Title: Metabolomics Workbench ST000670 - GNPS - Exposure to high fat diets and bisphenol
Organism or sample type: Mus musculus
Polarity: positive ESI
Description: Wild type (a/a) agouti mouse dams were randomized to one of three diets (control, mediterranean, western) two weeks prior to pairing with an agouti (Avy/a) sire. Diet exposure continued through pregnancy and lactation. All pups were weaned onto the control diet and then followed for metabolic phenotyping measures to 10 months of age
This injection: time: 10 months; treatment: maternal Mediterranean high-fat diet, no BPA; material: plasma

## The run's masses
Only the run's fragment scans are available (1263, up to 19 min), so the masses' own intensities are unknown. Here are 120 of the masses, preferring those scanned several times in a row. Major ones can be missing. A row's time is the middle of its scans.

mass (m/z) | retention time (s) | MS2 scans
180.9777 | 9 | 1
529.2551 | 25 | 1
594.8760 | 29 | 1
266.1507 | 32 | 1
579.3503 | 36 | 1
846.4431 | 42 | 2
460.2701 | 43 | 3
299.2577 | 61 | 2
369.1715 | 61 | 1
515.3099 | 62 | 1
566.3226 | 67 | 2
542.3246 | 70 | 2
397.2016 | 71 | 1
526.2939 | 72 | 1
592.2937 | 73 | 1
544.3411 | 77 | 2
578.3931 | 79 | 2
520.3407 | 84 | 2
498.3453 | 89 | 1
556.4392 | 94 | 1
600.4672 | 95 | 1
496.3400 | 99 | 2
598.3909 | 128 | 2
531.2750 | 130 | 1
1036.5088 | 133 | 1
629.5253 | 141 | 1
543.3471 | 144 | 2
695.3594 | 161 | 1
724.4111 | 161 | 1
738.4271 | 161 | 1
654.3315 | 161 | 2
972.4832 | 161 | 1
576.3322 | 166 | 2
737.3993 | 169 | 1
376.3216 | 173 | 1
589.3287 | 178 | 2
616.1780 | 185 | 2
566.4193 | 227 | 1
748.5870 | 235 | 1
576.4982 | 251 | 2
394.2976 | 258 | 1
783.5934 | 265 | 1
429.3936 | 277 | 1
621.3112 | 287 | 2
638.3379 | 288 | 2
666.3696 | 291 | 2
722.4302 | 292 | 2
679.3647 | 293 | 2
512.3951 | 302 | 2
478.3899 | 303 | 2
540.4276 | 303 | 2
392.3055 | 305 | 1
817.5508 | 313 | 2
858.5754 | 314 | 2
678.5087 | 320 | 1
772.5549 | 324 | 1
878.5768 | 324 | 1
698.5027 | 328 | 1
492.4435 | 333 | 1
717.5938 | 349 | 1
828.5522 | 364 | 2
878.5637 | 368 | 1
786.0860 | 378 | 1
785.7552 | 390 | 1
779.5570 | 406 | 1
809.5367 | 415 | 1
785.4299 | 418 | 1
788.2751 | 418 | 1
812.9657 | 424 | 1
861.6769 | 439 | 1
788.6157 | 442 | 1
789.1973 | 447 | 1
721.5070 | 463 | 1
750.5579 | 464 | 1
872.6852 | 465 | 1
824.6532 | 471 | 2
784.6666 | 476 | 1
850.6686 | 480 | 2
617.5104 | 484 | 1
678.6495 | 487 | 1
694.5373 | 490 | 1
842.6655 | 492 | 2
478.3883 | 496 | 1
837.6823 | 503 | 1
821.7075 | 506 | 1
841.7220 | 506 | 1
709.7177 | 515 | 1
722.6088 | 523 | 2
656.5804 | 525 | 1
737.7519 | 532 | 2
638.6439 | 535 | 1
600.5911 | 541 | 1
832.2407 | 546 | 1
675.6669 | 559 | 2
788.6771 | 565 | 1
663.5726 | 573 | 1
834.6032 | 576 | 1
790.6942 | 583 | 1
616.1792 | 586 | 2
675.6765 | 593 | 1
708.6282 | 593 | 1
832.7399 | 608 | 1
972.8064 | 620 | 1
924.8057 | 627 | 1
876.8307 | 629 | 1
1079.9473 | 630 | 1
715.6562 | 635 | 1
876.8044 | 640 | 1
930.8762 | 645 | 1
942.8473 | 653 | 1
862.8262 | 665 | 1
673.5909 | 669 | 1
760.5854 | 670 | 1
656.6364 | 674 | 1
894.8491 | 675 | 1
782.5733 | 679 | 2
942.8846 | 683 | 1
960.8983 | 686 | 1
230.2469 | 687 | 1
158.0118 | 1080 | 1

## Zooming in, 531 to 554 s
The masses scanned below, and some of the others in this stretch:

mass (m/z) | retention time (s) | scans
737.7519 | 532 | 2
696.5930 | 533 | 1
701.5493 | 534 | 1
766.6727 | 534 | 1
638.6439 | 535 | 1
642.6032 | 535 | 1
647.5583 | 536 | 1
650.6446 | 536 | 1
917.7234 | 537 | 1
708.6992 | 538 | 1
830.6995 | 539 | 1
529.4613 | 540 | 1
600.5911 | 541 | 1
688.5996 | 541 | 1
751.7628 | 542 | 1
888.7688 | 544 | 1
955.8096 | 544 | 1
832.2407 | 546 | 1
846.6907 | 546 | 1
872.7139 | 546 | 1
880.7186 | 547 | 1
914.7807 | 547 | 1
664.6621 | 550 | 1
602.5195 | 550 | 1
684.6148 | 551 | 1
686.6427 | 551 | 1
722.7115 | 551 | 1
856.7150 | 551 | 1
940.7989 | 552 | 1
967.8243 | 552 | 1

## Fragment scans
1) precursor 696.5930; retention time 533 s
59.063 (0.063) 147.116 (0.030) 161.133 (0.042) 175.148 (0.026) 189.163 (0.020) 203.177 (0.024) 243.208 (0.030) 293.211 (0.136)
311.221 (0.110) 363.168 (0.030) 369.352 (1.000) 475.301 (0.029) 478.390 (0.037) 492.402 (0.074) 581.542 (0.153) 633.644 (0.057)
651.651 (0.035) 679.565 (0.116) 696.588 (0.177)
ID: C45H78NO4+; most likely C45H74O4 as [M+NH4]+. No structure assigned. Confidence 0.96. Likely class: Steroids and steroid derivatives.
Fragment ions:
696.588 C45H78NO4+ (precursor)
679.565 C45H75O4+ (loss of NH3)
492.402 C30H54NO4+
369.352 C27H45+
311.221 C18H31O4+
293.211 C18H29O3+
161.133 C12H17+

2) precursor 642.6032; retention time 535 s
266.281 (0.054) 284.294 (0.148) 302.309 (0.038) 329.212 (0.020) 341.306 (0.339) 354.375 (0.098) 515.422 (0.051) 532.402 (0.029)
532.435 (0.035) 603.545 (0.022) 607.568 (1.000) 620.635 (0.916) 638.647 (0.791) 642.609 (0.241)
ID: Level 3: DG 18:0_18:0 | C39H76O5 | [M+NH4]+.
Fragment ions:
642.609 C39H80NO5+ (precursor)
607.568 C39H75O4+ (loss of H2O + NH3)
354.375 C23H48NO+
341.306 C21H41O3+
284.294 C18H38NO+

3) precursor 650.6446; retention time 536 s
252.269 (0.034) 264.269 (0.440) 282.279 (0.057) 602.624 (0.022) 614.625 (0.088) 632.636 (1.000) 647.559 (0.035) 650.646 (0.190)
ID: Lipid: Cer 18:1;O2/24:0 (C42H83NO3, [M+H]+).
Fragment ions:
650.646 C42H84NO3+ (precursor)
632.636 C42H82NO2+ (loss of H2O)
614.625 C42H80NO+ (loss of 2 H2O)
282.279 C18H36NO+
264.269 C18H34N+

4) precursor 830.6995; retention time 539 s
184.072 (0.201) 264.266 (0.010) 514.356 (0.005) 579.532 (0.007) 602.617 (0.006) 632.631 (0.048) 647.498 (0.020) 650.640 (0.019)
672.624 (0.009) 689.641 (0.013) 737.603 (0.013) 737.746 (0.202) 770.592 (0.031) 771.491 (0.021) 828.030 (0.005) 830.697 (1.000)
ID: Lipid: PC O-40:1 (C48H96NO7P, [M+H]+).
Fragment ions:
830.697 C48H97NO7P+ (precursor)
647.498 C36H72O7P+
184.072 C5H15NO4P+

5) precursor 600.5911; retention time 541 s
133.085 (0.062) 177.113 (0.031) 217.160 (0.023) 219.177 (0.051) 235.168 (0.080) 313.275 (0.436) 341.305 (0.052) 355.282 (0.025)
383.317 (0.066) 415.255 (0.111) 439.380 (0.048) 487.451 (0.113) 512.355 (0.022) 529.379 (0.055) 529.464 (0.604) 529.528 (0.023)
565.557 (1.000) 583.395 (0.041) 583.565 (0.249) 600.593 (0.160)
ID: C37H78NO4+; most likely C37H74O4 as [M+NH4]+. No structure assigned. Confidence 1.00. Likely class: Glycerolipids.
Fragment ions:
600.593 C37H78NO4+ (precursor)
583.565 C37H75O4+ (loss of NH3)
565.557 C37H73O3+ (loss of H2O + NH3)
313.275 C19H37O3+

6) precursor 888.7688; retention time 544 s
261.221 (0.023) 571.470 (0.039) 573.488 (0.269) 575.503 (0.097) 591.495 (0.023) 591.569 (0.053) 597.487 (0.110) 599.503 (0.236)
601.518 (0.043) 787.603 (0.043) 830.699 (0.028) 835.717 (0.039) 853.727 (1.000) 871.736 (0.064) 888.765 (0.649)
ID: C55H102NO7+; most likely C55H98O7 as [M+NH4]+. No structure assigned. Confidence 0.97. Likely class: Glycerolipids.
Fragment ions:
888.765 C55H102NO7+ (precursor)
871.736 C55H99O7+ (loss of NH3)
853.727 C55H97O6+ (loss of H2O + NH3)
601.518 C39H69O4+
599.503 C39H67O4+
591.569 C39H75O3+
575.503 C37H67O4+
573.488 C37H65O4+

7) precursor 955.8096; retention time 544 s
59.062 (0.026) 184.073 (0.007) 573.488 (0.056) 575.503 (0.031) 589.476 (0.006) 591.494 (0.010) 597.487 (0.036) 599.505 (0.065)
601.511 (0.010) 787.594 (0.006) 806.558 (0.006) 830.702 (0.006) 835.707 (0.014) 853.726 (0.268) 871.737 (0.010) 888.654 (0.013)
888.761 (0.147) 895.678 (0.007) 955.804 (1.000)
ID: Ion formula probably C59H107N2O7+. Another ion of the same compound would help confirm this. Confidence 0.73.
Fragment ions:
955.804 C59H107N2O7+ (precursor)
888.761 C55H102NO7+ (loss of C4H5N)
853.726 C55H97O6+
599.505 C39H67O4+

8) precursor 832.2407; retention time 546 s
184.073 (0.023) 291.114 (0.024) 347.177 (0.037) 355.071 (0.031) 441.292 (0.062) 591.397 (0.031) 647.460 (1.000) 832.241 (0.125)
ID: Reads as siloxane background ion. A better scan would help confirm this. Confidence 0.93.

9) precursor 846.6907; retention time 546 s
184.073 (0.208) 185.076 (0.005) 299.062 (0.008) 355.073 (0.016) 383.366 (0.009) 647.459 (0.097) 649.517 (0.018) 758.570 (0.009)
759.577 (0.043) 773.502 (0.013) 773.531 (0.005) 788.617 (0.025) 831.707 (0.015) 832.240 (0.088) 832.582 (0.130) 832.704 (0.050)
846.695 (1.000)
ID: Likely the lipid PC 40:0 (C48H96NO8P, [M+H]+).

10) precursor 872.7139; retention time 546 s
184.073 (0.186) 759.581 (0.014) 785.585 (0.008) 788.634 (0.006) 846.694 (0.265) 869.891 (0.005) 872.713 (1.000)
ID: Lipid: PC 42:1 (C50H98NO8P, [M+H]+).
Fragment ions:
872.713 C50H99NO8P+ (precursor)
846.694 C48H97NO8P+ (loss of C2H2)
184.073 C5H15NO4P+

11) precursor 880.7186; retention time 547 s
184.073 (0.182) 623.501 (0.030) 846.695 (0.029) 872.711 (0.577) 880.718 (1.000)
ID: Ion formula probably C52H99NO7P+.

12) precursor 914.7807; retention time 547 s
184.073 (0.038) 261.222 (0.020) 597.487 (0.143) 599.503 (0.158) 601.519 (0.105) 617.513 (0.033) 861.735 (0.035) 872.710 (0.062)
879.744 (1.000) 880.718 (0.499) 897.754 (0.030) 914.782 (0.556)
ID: Ion formula probably C57H104NO7+.
Fragment ions:
914.782 C57H104NO7+ (precursor)
879.744 C57H99O6+ (loss of H2O + NH3)
601.519 C39H69O4+
599.503 C39H67O4+
597.487 C39H65O4+

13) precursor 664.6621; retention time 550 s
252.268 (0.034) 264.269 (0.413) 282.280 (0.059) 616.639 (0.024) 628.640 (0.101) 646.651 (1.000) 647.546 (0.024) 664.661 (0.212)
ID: Lipid: Cer 18:1;O2/25:0 (C43H85NO3, [M+H]+).
Fragment ions:
664.661 C43H86NO3+ (precursor)
646.651 C43H84NO2+ (loss of H2O)
628.640 C43H82NO+ (loss of 2 H2O)
282.280 C18H36NO+
264.269 C18H34N+

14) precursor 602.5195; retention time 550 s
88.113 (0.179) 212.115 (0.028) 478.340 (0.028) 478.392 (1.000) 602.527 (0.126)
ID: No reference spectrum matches. Formula candidates: C38H68NO4+ 0.14. Fragments with one fitting formula: 88.113 C5H14N+.

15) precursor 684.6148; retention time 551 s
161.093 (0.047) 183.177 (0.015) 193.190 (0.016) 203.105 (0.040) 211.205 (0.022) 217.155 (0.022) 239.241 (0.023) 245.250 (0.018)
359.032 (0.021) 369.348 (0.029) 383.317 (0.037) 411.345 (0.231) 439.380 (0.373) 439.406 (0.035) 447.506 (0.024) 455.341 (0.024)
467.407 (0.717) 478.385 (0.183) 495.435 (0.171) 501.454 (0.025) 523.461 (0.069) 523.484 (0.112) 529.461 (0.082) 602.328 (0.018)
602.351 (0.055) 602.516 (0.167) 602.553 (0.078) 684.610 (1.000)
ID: Level 3: TG 38:0 | C41H78O6 | [M+NH4]+.
Fragment ions:
684.610 C41H82NO6+ (precursor)
602.553 C39H72NO3+
467.407 C29H55O4+
439.380 C27H51O4+
411.345 C25H47O4+
383.317 C23H43O4+
203.105 C13H15O2+

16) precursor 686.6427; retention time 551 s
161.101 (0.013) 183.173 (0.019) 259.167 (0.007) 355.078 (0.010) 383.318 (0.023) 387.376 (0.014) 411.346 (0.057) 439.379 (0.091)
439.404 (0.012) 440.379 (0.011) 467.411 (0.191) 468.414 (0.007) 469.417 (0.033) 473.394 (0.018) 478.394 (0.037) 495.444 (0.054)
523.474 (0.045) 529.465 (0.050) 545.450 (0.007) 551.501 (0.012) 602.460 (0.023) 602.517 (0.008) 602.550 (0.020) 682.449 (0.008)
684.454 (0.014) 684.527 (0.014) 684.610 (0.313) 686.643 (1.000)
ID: Appears at about the same time as scan 13, and together they fit one molecule, C43H85NO3, as [M+H]+ there and [M+Na]+ here. The ion is then C43H85NNaO3+.

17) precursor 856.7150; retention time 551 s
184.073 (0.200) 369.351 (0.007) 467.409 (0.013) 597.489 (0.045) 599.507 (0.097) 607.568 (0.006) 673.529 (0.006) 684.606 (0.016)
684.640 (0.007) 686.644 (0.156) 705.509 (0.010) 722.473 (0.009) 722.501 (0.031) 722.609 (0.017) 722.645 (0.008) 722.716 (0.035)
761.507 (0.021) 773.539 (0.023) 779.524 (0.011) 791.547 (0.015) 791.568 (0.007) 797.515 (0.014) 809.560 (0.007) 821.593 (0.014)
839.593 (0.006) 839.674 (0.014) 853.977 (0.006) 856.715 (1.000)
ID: ether phosphatidylcholine; PC O-42:2; C50H98NO7P; [M+H]+.
Fragment ions:
856.715 C50H99NO7P+ (precursor)
722.609 C40H85NO7P+
686.644 C45H84NO3+
684.606 C41H83NO4P+
467.409 C29H55O4+
184.073 C5H15NO4P+

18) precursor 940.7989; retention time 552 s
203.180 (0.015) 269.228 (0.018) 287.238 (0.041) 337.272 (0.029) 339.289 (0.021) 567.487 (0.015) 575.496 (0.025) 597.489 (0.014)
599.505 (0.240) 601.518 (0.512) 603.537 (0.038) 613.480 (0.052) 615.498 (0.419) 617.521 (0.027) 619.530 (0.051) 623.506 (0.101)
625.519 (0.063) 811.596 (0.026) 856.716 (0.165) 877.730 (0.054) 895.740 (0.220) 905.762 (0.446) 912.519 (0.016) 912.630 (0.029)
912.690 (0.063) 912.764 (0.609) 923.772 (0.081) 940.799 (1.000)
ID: Ion formula C59H106NO7+; adduct and structure open. Confidence 0.94. Likely class: Glycerolipids.
Fragment ions:
940.799 C59H106NO7+ (precursor)
923.772 C59H103O7+ (loss of NH3)
912.764 C57H102NO7+ (loss of C2H4)
905.762 C59H101O6+ (loss of H2O + NH3)
895.740 C57H99O7+ (loss of C2H7N)
877.730 C57H97O6+
856.716 C57H94NO4+
625.519 C41H69O4+
623.506 C41H67O4+
619.530 C39H71O5+
615.498 C39H67O5+
613.480 C39H65O5+
603.537 C39H71O4+
601.518 C39H69O4+
599.505 C39H67O4+
337.272 C21H37O3+
287.238 C20H31O+

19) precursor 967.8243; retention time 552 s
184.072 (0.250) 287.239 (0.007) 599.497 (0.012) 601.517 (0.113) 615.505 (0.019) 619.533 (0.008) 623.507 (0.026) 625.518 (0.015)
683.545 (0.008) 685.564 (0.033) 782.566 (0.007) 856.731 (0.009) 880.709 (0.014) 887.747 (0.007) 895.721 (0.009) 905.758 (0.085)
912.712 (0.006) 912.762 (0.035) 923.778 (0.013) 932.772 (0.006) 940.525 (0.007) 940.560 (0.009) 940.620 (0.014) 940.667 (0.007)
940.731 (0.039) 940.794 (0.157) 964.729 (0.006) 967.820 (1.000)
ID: Ion formula probably C57H112N2O7P+.
Fragment ions:
967.820 C57H112N2O7P+ (precursor)
923.778 C56H108O7P+ (loss of CH4N2)
685.564 C39H78N2O5P+
184.072 C5H15NO4P+

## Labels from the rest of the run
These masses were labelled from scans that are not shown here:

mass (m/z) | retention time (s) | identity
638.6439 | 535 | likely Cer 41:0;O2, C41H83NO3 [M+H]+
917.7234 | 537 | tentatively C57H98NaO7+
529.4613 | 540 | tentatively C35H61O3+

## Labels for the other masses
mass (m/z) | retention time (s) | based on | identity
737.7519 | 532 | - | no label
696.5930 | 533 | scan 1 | probably C45H74O4 [M+NH4]+
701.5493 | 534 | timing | probably [M+Na]+ of the molecule that gives 696.5930 (C45H74O4)
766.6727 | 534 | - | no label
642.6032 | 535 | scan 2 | DG 18:0_18:0, C39H76O5 [M+NH4]+
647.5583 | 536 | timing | probably [M+Na]+ of the molecule that gives 642.6032 (DG 18:0_18:0)
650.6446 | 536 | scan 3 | Cer 18:1;O2/24:0, C42H83NO3 [M+H]+
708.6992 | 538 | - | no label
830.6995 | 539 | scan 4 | PC O-40:1, C48H96NO7P [M+H]+
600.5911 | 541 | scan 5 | probably C37H74O4 [M+NH4]+
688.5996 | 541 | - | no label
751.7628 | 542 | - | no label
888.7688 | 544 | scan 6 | probably C55H98O7 [M+NH4]+
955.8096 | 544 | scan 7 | tentatively C59H107N2O7+
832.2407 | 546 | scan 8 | probably a siloxane background ion
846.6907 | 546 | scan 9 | likely PC 40:0, C48H96NO8P [M+H]+
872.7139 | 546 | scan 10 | PC 42:1, C50H98NO8P [M+H]+
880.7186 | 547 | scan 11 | tentatively C52H99NO7P+
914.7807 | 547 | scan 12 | tentatively C57H104NO7+
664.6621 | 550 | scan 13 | Cer 18:1;O2/25:0, C43H85NO3 [M+H]+
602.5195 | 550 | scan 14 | no label
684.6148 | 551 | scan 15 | TG 38:0, C41H78O6 [M+NH4]+
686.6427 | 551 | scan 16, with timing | probably [M+Na]+ of the molecule that gives 664.6621 (Cer 18:1;O2/25:0)
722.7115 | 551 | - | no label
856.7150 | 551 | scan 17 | PC O-42:2, C50H98NO7P [M+H]+
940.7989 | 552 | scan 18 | C59H106NO7+
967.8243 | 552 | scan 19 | tentatively C57H112N2O7P+

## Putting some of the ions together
- At 533 s, 2 masses probably come from one molecule, C45H74O4: 696.5930 [M+NH4]+ and 701.5493 [M+Na]+.
- At 535 s, 2 masses probably come from one molecule, DG 18:0_18:0 (C39H76O5): 642.6032 [M+NH4]+ and 647.5583 [M+Na]+.
- At 550 s, 2 masses probably come from one molecule, Cer 18:1;O2/25:0 (C43H85NO3): 664.6621 [M+H]+ and 686.6427 [M+Na]+.